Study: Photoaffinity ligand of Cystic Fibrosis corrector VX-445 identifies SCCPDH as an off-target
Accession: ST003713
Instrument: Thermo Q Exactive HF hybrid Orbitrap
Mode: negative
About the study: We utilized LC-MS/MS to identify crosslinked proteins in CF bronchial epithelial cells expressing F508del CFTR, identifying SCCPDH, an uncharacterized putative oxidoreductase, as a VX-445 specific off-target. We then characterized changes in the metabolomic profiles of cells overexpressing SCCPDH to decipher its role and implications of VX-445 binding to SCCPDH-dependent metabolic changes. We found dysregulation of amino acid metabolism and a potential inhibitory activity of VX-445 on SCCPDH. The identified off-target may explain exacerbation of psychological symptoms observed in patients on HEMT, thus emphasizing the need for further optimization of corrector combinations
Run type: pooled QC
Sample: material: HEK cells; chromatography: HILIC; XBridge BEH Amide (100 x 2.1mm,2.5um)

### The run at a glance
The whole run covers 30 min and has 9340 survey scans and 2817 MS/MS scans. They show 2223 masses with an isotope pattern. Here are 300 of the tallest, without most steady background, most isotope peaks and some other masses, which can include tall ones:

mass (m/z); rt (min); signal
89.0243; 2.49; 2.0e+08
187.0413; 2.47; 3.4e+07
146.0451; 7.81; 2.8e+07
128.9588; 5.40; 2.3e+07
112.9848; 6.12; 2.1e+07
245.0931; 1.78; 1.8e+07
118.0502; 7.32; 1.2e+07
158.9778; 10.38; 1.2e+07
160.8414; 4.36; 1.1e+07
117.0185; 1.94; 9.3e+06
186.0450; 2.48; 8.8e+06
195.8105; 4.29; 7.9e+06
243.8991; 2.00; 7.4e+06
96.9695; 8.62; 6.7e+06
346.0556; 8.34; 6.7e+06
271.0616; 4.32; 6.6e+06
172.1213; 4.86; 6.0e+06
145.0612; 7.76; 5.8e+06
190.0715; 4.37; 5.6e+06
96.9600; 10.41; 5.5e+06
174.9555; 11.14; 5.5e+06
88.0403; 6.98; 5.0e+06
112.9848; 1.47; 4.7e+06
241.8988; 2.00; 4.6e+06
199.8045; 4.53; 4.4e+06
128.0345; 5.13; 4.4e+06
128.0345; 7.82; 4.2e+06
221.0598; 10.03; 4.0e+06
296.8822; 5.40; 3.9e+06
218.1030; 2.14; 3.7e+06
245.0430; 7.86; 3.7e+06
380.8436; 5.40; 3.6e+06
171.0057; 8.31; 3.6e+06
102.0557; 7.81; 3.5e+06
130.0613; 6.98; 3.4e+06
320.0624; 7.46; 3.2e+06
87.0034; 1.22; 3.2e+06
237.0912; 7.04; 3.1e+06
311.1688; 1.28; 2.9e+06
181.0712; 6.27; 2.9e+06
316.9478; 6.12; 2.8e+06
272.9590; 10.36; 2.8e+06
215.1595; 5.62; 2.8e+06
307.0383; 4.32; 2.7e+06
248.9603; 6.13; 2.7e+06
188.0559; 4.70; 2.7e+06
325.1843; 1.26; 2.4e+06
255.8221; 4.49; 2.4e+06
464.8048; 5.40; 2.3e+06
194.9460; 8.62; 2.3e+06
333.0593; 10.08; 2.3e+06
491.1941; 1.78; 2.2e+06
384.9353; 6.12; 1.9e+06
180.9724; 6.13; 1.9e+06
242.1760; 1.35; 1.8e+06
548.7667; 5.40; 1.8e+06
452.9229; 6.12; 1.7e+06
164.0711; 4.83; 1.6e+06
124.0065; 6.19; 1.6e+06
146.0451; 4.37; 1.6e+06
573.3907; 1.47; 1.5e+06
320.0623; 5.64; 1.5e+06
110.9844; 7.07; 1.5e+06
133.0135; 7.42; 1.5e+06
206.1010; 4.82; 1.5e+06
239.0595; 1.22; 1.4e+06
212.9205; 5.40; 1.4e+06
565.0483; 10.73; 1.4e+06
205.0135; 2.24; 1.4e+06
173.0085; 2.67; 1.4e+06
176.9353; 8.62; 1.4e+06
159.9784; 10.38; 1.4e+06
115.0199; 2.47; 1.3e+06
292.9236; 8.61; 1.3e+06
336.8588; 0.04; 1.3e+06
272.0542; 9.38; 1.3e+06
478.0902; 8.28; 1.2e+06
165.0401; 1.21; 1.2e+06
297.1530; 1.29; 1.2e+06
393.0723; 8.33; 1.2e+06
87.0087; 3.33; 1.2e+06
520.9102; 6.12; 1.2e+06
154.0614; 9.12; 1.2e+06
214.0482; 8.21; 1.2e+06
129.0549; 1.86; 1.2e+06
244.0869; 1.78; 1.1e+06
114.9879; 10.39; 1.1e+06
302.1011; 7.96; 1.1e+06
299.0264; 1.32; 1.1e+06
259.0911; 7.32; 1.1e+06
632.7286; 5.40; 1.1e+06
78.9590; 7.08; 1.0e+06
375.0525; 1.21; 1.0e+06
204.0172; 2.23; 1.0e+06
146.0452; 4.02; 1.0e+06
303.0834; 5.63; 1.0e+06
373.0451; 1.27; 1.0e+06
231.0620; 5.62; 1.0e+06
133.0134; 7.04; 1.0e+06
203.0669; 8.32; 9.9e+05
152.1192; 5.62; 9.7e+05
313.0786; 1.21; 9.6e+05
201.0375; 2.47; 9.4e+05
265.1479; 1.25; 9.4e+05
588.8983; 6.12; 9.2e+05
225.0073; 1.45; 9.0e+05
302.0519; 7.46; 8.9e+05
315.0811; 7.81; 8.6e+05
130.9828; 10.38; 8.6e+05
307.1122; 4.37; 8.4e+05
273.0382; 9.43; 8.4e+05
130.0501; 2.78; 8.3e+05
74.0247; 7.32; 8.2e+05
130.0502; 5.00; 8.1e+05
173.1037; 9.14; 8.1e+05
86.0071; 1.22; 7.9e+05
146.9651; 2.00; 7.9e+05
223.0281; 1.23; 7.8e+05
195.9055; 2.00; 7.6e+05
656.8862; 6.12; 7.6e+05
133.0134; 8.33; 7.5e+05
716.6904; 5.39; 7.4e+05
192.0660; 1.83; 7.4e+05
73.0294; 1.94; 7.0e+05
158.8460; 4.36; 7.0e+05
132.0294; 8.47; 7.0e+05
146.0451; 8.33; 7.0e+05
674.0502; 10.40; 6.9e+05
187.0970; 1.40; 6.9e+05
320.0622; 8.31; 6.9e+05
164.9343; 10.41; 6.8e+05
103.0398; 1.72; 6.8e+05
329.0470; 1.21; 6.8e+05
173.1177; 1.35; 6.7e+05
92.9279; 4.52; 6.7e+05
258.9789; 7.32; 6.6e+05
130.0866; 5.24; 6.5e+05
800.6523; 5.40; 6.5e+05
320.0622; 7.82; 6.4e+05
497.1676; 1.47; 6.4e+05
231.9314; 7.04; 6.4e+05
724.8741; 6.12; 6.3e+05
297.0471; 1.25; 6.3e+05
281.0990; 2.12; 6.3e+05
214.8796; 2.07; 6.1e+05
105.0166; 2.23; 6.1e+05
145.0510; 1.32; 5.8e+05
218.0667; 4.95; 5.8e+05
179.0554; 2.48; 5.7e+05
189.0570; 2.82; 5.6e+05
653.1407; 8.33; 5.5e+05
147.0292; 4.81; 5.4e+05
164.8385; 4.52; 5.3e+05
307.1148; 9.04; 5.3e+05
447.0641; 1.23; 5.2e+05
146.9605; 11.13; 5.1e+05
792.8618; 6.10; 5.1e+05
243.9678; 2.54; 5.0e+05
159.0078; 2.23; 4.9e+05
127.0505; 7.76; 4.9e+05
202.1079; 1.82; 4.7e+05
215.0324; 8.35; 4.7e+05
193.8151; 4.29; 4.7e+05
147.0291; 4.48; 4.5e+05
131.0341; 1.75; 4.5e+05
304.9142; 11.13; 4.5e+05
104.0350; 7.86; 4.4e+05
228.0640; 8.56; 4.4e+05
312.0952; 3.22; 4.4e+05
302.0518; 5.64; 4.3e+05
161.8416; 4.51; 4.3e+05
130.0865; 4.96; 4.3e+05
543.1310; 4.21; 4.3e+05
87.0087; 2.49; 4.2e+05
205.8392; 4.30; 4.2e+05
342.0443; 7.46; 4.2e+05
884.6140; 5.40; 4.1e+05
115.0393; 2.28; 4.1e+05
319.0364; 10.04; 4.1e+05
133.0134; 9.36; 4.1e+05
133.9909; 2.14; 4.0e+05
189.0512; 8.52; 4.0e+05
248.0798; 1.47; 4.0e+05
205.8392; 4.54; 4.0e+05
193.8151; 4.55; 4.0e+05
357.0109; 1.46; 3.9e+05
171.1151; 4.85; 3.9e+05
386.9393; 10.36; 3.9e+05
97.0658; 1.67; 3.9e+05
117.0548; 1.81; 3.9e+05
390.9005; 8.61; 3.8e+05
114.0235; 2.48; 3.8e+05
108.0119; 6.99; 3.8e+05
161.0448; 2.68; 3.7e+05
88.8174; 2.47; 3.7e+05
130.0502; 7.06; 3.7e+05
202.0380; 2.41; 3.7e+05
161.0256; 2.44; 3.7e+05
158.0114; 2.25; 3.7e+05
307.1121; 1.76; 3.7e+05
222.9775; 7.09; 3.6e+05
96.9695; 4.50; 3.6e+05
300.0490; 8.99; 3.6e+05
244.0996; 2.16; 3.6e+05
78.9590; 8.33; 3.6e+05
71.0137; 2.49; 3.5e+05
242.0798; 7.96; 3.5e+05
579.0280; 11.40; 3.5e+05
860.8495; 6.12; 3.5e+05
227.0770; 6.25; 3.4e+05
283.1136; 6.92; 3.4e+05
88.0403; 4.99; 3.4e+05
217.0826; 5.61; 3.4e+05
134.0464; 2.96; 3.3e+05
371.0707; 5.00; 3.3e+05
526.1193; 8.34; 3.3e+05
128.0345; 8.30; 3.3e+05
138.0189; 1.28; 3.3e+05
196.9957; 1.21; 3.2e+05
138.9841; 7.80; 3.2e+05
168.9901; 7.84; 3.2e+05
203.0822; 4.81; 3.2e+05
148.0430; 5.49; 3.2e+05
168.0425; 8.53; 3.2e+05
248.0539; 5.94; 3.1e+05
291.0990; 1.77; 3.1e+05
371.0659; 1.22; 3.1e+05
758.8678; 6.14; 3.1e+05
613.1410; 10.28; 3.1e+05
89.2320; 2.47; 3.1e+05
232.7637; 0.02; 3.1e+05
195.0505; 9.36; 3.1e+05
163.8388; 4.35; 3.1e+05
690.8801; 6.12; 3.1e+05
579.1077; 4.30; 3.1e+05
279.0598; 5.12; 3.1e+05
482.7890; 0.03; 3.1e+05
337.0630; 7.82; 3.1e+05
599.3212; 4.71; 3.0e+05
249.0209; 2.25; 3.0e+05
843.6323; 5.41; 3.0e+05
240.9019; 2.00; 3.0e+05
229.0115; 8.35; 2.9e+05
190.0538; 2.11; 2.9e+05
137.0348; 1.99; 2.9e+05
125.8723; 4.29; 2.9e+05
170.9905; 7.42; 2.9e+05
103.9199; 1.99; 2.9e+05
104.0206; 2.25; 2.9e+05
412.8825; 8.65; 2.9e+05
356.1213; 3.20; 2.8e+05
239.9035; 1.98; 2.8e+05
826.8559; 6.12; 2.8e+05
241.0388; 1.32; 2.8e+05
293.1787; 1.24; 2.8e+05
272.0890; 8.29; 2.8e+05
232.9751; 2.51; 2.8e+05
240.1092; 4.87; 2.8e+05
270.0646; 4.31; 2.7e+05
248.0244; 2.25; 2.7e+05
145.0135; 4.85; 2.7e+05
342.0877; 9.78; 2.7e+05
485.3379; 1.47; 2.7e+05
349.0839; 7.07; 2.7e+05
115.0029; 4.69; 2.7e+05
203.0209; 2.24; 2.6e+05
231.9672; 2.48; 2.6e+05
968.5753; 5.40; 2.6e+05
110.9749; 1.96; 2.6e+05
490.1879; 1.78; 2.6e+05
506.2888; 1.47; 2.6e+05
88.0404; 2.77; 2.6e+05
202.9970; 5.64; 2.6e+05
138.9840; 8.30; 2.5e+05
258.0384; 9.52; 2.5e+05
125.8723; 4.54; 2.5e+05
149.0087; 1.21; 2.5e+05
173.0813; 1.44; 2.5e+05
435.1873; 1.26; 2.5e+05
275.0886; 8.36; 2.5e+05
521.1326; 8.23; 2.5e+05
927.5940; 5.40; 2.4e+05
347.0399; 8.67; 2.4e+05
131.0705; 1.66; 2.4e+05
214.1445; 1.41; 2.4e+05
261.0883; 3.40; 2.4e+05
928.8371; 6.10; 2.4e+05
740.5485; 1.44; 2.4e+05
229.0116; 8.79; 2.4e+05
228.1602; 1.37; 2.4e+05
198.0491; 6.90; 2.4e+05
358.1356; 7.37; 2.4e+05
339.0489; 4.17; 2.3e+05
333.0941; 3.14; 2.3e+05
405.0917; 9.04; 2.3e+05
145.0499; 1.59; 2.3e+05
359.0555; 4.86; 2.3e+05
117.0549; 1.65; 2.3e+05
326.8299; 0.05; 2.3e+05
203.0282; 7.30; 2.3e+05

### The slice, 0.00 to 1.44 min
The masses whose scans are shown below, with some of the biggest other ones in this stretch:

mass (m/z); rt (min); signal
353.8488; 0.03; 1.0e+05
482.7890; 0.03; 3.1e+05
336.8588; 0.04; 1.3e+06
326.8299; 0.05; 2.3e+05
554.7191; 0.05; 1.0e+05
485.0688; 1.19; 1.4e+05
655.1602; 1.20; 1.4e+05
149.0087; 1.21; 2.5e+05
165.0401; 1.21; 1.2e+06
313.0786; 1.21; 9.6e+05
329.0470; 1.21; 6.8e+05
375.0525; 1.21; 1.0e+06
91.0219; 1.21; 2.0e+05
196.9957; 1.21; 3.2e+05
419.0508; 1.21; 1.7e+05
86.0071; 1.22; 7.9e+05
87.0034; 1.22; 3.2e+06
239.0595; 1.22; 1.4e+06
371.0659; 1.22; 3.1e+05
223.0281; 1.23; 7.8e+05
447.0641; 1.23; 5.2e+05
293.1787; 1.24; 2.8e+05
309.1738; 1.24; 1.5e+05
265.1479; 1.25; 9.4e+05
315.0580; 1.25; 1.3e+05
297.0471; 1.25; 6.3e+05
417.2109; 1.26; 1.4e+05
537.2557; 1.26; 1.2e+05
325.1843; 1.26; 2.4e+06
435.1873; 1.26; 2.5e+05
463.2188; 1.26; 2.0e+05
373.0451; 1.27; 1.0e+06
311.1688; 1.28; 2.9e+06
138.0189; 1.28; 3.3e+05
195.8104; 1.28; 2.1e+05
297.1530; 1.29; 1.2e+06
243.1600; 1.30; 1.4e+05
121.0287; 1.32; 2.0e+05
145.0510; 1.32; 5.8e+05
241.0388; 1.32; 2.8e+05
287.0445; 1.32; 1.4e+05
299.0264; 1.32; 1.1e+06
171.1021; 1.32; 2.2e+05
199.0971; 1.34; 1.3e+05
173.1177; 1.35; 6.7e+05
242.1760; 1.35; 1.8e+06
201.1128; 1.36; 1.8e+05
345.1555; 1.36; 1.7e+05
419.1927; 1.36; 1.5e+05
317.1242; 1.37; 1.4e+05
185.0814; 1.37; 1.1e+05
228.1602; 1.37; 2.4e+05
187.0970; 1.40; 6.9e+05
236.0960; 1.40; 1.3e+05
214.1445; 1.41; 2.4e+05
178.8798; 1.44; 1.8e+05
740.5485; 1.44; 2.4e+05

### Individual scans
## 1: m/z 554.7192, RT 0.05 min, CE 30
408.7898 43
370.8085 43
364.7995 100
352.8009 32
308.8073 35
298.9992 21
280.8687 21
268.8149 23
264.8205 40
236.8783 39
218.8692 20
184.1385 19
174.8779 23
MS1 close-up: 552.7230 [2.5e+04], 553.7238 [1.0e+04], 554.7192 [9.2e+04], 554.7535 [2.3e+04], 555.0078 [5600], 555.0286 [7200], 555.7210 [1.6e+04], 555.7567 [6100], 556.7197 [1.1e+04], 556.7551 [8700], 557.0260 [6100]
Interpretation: Likely inorganic or metal-containing ion.

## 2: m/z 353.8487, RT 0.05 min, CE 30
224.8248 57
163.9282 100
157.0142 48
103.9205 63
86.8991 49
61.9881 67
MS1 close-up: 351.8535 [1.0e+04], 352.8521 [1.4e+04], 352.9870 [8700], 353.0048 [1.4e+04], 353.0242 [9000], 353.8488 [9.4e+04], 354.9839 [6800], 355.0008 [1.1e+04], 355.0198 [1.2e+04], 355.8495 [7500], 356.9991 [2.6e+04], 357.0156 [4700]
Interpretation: Likely inorganic or metal-containing ion.

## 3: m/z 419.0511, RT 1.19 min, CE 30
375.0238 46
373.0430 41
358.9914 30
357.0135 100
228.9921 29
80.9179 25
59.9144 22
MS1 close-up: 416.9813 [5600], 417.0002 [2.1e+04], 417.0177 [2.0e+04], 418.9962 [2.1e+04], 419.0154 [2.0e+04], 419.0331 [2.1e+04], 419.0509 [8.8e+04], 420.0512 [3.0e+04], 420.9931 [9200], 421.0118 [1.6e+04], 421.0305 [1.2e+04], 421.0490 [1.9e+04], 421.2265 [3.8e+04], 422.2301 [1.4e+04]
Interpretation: Mass differences fit CH2O2 to 373.0430.

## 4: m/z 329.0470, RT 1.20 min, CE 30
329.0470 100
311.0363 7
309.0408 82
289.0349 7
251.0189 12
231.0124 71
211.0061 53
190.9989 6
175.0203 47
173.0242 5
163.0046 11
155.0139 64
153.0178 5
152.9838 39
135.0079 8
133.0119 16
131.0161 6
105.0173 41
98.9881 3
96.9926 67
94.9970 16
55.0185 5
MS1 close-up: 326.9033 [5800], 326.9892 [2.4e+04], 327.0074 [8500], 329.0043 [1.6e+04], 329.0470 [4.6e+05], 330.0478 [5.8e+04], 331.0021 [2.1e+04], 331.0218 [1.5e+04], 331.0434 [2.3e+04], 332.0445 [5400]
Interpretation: Mass differences fit HF to 309.0408.

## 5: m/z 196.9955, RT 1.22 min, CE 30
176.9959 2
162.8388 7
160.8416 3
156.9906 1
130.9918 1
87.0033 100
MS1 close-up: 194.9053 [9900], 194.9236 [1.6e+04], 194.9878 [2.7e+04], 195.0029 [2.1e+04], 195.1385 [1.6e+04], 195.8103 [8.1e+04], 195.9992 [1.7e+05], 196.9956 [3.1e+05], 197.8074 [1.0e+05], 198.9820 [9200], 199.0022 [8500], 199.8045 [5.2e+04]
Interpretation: Formula candidates: C6H5N4S2- 0.49; C8H6ClN2S- 0.10.

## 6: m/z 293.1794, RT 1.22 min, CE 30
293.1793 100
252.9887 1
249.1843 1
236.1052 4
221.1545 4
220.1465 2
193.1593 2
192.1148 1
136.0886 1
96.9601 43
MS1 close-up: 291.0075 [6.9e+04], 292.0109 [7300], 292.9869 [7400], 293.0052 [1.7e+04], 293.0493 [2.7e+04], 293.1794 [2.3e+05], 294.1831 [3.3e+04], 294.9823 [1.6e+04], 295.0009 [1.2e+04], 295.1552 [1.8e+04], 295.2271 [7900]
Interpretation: Likely formula C14H30O4S ([M-H]-, ion C14H29O4S-).
Fragment ions: 293.1793 precursor | 221.1545 C14H21O2- | 193.1593 C13H21O- | 96.9601 HO4S-
Ranked candidates for C14H30O4S [M-H]-: Myristyl sulfate, CCCCCCCCCCCCCCOS(=O)(=O)O, p=14% | sodium-tetradecyl-sulfate, CCCCC(CC)CCC(CC(C)C)OS(=O)(=O)O, p=13% | something else, p=73%

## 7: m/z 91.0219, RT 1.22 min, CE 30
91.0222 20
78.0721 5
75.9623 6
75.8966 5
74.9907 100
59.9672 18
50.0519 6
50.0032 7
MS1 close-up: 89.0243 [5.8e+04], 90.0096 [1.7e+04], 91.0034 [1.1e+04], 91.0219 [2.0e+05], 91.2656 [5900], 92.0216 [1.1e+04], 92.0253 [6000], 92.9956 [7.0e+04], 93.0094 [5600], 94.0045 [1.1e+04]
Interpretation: Ion formula probably C3H7OS-. A better scan would help confirm this.
Fragment ions: 91.0222 precursor | 74.9907 C2H3OS- (loss of CH4)

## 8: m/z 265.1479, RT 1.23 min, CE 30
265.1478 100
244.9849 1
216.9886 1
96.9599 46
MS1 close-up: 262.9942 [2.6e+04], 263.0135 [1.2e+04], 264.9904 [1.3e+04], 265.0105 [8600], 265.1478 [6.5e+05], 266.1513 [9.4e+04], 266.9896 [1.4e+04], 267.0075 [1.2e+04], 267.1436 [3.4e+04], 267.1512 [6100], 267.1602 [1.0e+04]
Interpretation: Likely formula C12H26O4S ([M-H]-, ion C12H25O4S-). Likely class: Organic sulfuric acids and derivatives.
Fragment ions: 265.1478 precursor | 96.9599 HO4S-

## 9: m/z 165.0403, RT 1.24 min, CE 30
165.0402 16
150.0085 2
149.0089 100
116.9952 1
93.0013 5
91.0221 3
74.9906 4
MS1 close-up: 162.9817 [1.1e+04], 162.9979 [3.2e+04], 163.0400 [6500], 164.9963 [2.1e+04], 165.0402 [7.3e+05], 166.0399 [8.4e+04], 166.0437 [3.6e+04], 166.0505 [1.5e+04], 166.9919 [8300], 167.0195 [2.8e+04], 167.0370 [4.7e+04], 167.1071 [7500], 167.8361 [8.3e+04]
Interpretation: Formula candidates: C4H4F3N4- 0.53. The first would be C4H5F3N4 as [M-H]-.

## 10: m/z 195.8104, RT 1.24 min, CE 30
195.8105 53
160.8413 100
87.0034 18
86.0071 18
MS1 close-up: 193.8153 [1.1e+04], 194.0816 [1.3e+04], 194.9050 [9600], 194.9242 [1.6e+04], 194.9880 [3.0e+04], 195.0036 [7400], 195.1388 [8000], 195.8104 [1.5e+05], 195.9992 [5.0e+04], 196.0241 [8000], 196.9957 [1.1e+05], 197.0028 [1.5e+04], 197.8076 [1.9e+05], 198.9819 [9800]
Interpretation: Likely inorganic or metal-containing ion. A better scan would help confirm this.

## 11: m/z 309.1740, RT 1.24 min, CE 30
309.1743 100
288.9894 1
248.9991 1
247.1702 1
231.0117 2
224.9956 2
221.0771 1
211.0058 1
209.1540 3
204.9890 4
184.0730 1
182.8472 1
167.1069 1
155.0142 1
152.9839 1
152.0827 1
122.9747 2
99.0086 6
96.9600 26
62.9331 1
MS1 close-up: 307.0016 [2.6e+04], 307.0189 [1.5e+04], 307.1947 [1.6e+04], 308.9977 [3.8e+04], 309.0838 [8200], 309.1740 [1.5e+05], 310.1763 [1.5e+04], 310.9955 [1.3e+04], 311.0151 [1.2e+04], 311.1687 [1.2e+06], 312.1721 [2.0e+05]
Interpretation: Formula candidates: C14H29O5S- 0.61. The first would be C14H30O5S as [M-H]-. Assuming C14H29O5S-: assigned ions: 209.1540 C13H21O2-, 167.1069 C10H15O2-, 122.9747 C2H3O4S-, 99.0086 C4H3O3-, 96.9600 HO4S-.

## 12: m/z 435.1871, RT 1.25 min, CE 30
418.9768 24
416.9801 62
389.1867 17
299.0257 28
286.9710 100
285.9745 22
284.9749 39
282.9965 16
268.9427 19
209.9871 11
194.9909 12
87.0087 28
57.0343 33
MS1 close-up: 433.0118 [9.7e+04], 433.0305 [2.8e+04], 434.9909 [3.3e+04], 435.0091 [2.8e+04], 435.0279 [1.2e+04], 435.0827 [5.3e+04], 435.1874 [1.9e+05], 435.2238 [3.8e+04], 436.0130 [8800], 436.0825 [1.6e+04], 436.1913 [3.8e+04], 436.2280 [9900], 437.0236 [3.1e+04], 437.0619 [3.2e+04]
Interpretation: No confident match or formula.

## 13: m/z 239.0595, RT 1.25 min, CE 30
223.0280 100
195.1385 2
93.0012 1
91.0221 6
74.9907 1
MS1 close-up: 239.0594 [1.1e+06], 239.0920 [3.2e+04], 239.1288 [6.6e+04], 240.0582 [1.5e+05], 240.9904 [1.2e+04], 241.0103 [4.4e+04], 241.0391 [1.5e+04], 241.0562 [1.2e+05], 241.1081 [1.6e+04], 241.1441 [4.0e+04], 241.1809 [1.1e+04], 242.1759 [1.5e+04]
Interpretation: Formula candidates: C8H15O6S- 0.65. The first would be C8H16O6S as [M-H]-. Assuming C8H15O6S-: assigned ions: 223.0280 C7H11O6S-, 91.0221 C3H7OS-.

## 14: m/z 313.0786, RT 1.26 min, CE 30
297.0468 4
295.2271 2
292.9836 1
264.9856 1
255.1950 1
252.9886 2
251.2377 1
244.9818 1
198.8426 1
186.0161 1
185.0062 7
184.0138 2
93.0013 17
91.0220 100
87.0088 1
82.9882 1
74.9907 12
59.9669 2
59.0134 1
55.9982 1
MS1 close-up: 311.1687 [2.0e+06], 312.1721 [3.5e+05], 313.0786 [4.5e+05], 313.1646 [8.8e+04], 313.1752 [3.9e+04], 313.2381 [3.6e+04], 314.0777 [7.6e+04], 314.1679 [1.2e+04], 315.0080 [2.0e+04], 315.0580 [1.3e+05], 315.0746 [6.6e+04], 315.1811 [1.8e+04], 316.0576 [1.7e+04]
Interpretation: Formula candidates: C14H18ClN2O2S- 0.17.

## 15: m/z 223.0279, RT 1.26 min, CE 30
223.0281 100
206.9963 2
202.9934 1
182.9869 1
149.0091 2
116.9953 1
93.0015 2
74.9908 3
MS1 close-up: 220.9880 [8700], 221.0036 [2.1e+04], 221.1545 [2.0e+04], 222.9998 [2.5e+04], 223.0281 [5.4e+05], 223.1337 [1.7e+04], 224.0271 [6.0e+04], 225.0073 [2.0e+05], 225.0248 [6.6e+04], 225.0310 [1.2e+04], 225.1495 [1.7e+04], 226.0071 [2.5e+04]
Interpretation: Formula candidates: C7H11O6S- 0.72. The first would be C7H12O6S as [M-H]-. Assuming C7H11O6S-: fragments: 206.9963 C6H7O6S-, 149.0091 C4H5O6-, 93.0015 C2H5O2S-, 74.9908 C2H3OS-.

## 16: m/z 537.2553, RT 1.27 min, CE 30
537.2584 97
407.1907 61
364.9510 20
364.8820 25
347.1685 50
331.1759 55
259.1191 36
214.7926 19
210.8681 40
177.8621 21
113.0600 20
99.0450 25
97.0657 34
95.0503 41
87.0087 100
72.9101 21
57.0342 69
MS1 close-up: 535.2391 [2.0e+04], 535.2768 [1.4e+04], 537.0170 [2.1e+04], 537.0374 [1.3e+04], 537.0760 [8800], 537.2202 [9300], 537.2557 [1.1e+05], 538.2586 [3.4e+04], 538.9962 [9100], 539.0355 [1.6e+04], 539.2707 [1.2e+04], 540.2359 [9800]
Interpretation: Formula candidates: C24H41O13- 0.55. Assuming C24H41O13-: fragments: 407.1907 C18H31O10-, 347.1685 C16H27O8-, 331.1759 C16H27O7-, 259.1191 C12H19O6-, 113.0600 C6H9O2-, 99.0450 C5H7O2-, 97.0657 C6H9O-, 95.0503 C6H7O-, 87.0087 C3H3O3-, 57.0342 C3H5O-.

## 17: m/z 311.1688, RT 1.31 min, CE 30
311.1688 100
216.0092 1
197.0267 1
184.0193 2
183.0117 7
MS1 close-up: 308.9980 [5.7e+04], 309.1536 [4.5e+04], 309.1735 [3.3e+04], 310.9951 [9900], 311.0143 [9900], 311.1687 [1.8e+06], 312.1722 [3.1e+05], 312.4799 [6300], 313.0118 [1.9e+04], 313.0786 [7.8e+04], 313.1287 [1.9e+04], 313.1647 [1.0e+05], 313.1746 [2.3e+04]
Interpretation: Likely formula C17H28O3S ([M-H]-, ion C17H27O3S-). Likely class: Benzene and substituted derivatives.
Fragment ions: 311.1688 precursor | 197.0267 C9H9O3S- | 183.0117 C8H7O3S-
Ranked candidates for C17H28O3S [M-H]-: 4-undecan-3-ylbenzenesulfonic acid, CCCCCCCCC(CC)c1ccc(S(=O)(=O)O)cc1, p=13% | 4-undecan-6-ylbenzenesulfonic acid, CCCCCC(CCCCC)c1ccc(S(=O)(=O)O)cc1, p=11% | C11-LAS, CCCCCCC(CCCC)c1ccc(S(=O)(=O)O)cc1, p=7% | 4-undecan-2-ylbenzenesulfonic acid, CCCCCCCCCC(C)c1ccc(S(=O)(=O)O)cc1, p=7% | something else, p=62%

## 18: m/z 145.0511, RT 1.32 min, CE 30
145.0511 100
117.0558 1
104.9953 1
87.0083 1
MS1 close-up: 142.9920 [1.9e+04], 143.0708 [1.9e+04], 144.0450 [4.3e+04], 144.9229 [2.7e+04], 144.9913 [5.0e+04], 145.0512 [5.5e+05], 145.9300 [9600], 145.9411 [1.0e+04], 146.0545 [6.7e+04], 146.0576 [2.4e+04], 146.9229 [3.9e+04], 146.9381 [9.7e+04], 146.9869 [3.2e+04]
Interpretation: Ion formula C6H9O4-; adduct and structure open.
Fragment ions: 145.0511 precursor | 117.0558 C5H9O3- (loss of CO) | 87.0083 C3H3O3- (loss of C3H6O)

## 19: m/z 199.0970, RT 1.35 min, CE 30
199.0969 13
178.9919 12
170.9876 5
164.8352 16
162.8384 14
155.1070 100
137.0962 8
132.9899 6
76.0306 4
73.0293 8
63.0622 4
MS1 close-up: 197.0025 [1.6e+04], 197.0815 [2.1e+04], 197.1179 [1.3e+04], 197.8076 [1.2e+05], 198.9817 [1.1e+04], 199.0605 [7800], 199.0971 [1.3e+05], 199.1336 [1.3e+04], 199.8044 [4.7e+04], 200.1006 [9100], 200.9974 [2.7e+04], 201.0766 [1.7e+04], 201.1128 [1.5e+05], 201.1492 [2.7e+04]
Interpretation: Ion formula C10H15O4-; adduct and structure open.
Fragment ions: 199.0969 precursor | 155.1070 C9H15O2- (loss of CO2) | 137.0962 C9H13O- (loss of CH2O3) | 73.0293 C3H5O2-

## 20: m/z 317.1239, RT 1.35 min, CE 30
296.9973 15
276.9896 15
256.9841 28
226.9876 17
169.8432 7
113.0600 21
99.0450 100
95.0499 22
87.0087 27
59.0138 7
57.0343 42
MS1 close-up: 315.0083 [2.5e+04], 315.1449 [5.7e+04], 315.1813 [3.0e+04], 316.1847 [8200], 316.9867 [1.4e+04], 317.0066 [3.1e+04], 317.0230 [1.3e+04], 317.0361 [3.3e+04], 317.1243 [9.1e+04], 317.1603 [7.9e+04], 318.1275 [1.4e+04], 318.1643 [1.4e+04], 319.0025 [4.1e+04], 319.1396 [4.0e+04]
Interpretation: Ion formula C14H21O8-; adduct and structure open.
Fragment ions: 113.0600 C6H9O2- | 99.0450 C5H7O2- | 95.0499 C6H7O- | 87.0087 C3H3O3- | 59.0138 C2H3O2- | 57.0343 C3H5O-

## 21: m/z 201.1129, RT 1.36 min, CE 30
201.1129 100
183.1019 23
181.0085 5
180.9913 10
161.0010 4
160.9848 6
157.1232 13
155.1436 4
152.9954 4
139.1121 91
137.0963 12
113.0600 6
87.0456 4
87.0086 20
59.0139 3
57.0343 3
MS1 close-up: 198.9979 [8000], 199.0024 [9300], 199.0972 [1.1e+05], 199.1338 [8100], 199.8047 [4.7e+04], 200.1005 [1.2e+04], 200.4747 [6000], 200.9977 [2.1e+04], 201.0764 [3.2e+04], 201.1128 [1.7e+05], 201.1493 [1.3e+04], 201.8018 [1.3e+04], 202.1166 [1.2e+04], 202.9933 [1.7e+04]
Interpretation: Ion formula C10H17O4-; adduct and structure open. Likely class: Fatty Acyls.
Fragment ions: 201.1129 precursor | 183.1019 C10H15O3- (loss of H2O) | 157.1232 C9H17O2- (loss of CO2) | 139.1121 C9H15O- (loss of CH2O3) | 137.0963 C9H13O- (loss of CH2O2 + H2O) | 113.0600 C6H9O2- (loss of C4H8O2) | 87.0456 C4H7O2- | 87.0086 C3H3O3-

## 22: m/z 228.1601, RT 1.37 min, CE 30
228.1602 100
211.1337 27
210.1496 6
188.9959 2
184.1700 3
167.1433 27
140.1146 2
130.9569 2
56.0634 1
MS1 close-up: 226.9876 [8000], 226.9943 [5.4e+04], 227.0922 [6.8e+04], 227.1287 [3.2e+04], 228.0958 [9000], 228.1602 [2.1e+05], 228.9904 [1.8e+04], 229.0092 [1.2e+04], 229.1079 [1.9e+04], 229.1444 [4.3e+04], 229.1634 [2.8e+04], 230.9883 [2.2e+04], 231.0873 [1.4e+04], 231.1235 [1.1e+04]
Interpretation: Likely formula C12H23NO3 ([M-H]-, ion C12H22NO3-). Likely class: Fatty Acyls.
Fragment ions: 228.1602 precursor | 211.1337 C12H19O3- (loss of NH3) | 210.1496 C12H20NO2- (loss of H2O) | 184.1700 C11H22NO- (loss of CO2) | 167.1433 C11H19O- (loss of CH3NO2)
Ranked candidates for C12H23NO3 [M-H]-: 12-amino-12-oxododecanoic acid, NC(=O)CCCCCCCCCCC(=O)O (in silico), p=12% | something else, p=88%

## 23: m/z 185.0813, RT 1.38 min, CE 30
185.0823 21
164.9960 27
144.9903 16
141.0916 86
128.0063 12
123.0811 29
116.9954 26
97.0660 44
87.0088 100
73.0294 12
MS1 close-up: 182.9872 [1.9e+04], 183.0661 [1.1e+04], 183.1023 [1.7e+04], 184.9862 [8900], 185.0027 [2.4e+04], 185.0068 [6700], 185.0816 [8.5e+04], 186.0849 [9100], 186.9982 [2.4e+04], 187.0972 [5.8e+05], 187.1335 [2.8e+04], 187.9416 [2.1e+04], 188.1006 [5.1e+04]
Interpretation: Ion formula C9H13O4-; adduct and structure open.
Fragment ions: 185.0823 precursor | 141.0916 C8H13O2- (loss of CO2) | 123.0811 C8H11O- (loss of CH2O3) | 97.0660 C6H9O- (loss of C3H4O3) | 87.0088 C3H3O3- (loss of C6H10O) | 73.0294 C3H5O2-

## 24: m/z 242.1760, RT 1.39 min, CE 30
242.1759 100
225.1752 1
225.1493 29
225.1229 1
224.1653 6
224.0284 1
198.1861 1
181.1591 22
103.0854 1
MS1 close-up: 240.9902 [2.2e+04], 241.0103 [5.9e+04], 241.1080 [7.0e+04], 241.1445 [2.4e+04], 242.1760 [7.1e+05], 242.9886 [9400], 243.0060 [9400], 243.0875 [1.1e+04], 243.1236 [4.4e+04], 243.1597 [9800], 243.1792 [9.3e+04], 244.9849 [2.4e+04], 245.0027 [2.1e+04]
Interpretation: Likely formula C13H25NO3 ([M-H]-, ion C13H24NO3-). Likely class: Fatty Acyls.
Fragment ions: 242.1759 precursor | 225.1493 C13H21O3- (loss of NH3) | 224.1653 C13H22NO2- (loss of H2O) | 198.1861 C12H24NO- (loss of CO2) | 181.1591 C12H21O- (loss of CH3NO2)
Ranked candidates for C13H25NO3 [M-H]-: 13-amino-13-oxotridecanoic acid, NC(=O)CCCCCCCCCCCC(=O)O (in silico), p=17% | something else, p=83%

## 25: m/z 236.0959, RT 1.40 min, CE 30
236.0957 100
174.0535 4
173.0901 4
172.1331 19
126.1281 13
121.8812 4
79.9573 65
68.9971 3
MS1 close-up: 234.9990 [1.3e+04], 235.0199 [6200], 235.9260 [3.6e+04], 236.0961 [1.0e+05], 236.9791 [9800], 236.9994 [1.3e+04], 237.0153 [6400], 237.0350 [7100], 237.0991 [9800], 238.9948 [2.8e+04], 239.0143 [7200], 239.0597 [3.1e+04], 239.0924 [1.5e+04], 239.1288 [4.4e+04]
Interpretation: Likely formula C9H19NO4S ([M-H]-, ion C9H18NO4S-).
Fragment ions: 236.0957 precursor | 172.1331 C9H18NO2- (loss of O2S) | 126.1281 C8H16N- | 68.9971 C3HO2-
Ranked candidates for C9H19NO4S [M-H]-: (dibutylamino)-oxomethanesulfonic acid, CCCCN(CCCC)C(=O)S(=O)(=O)O, p=11% | something else, p=89%

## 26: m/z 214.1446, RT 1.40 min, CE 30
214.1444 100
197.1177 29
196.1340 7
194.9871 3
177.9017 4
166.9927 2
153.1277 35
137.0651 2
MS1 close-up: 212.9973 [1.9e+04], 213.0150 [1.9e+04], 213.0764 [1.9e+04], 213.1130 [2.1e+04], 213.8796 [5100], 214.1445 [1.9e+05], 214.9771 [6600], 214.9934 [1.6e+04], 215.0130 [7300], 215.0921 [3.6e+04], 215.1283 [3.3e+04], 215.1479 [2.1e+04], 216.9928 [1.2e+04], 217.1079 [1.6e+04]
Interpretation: Likely formula C11H21NO3 ([M-H]-, ion C11H20NO3-). Likely class: Fatty Acyls.
Fragment ions: 214.1444 precursor | 197.1177 C11H17O3- (loss of NH3) | 196.1340 C11H18NO2- (loss of H2O) | 153.1277 C10H17O- (loss of CH3NO2)
Ranked candidates for C11H21NO3 [M-H]-: 11-amino-11-oxoundecanoic acid, NC(=O)CCCCCCCCCC(=O)O (in silico), p=15% | something else, p=85%

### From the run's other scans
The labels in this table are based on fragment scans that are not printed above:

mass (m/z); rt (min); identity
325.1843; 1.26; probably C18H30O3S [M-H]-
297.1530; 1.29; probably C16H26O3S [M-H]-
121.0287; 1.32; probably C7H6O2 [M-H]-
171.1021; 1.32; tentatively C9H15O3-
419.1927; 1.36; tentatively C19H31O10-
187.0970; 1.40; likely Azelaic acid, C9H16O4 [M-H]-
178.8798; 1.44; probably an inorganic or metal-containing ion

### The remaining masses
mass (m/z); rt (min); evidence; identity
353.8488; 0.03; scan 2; probably an inorganic or metal-containing ion
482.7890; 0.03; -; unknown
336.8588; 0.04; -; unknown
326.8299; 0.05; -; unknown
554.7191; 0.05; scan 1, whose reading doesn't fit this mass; unknown
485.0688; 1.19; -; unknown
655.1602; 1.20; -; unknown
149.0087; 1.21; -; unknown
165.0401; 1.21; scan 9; unknown
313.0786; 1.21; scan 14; unknown
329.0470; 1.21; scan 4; unknown
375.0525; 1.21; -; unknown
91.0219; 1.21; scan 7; tentatively C3H7OS-
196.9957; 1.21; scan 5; unknown
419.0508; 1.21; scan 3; unknown
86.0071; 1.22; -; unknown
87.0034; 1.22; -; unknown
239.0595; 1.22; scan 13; unknown
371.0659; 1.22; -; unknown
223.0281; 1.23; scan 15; unknown
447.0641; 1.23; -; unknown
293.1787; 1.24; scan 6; probably C14H30O4S [M-H]-
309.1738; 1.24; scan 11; unknown
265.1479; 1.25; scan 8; probably C12H26O4S [M-H]-
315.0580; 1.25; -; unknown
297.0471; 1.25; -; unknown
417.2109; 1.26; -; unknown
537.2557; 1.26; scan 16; unknown
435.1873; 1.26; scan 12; unknown
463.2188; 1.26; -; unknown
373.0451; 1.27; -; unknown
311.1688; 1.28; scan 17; probably C17H28O3S [M-H]-
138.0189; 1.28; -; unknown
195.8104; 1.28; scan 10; probably an inorganic or metal-containing ion
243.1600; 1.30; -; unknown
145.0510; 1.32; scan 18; C6H9O4-
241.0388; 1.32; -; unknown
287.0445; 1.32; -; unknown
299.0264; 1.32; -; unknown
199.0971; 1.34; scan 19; C10H15O4-
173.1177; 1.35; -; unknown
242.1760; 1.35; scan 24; probably C13H25NO3 [M-H]-
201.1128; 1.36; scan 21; C10H17O4-
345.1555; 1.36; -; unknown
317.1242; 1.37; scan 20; C14H21O8-
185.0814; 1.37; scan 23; C9H13O4-
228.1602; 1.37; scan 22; probably C12H23NO3 [M-H]-
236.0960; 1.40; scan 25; probably C9H19NO4S [M-H]-
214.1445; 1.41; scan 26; probably C11H21NO3 [M-H]-
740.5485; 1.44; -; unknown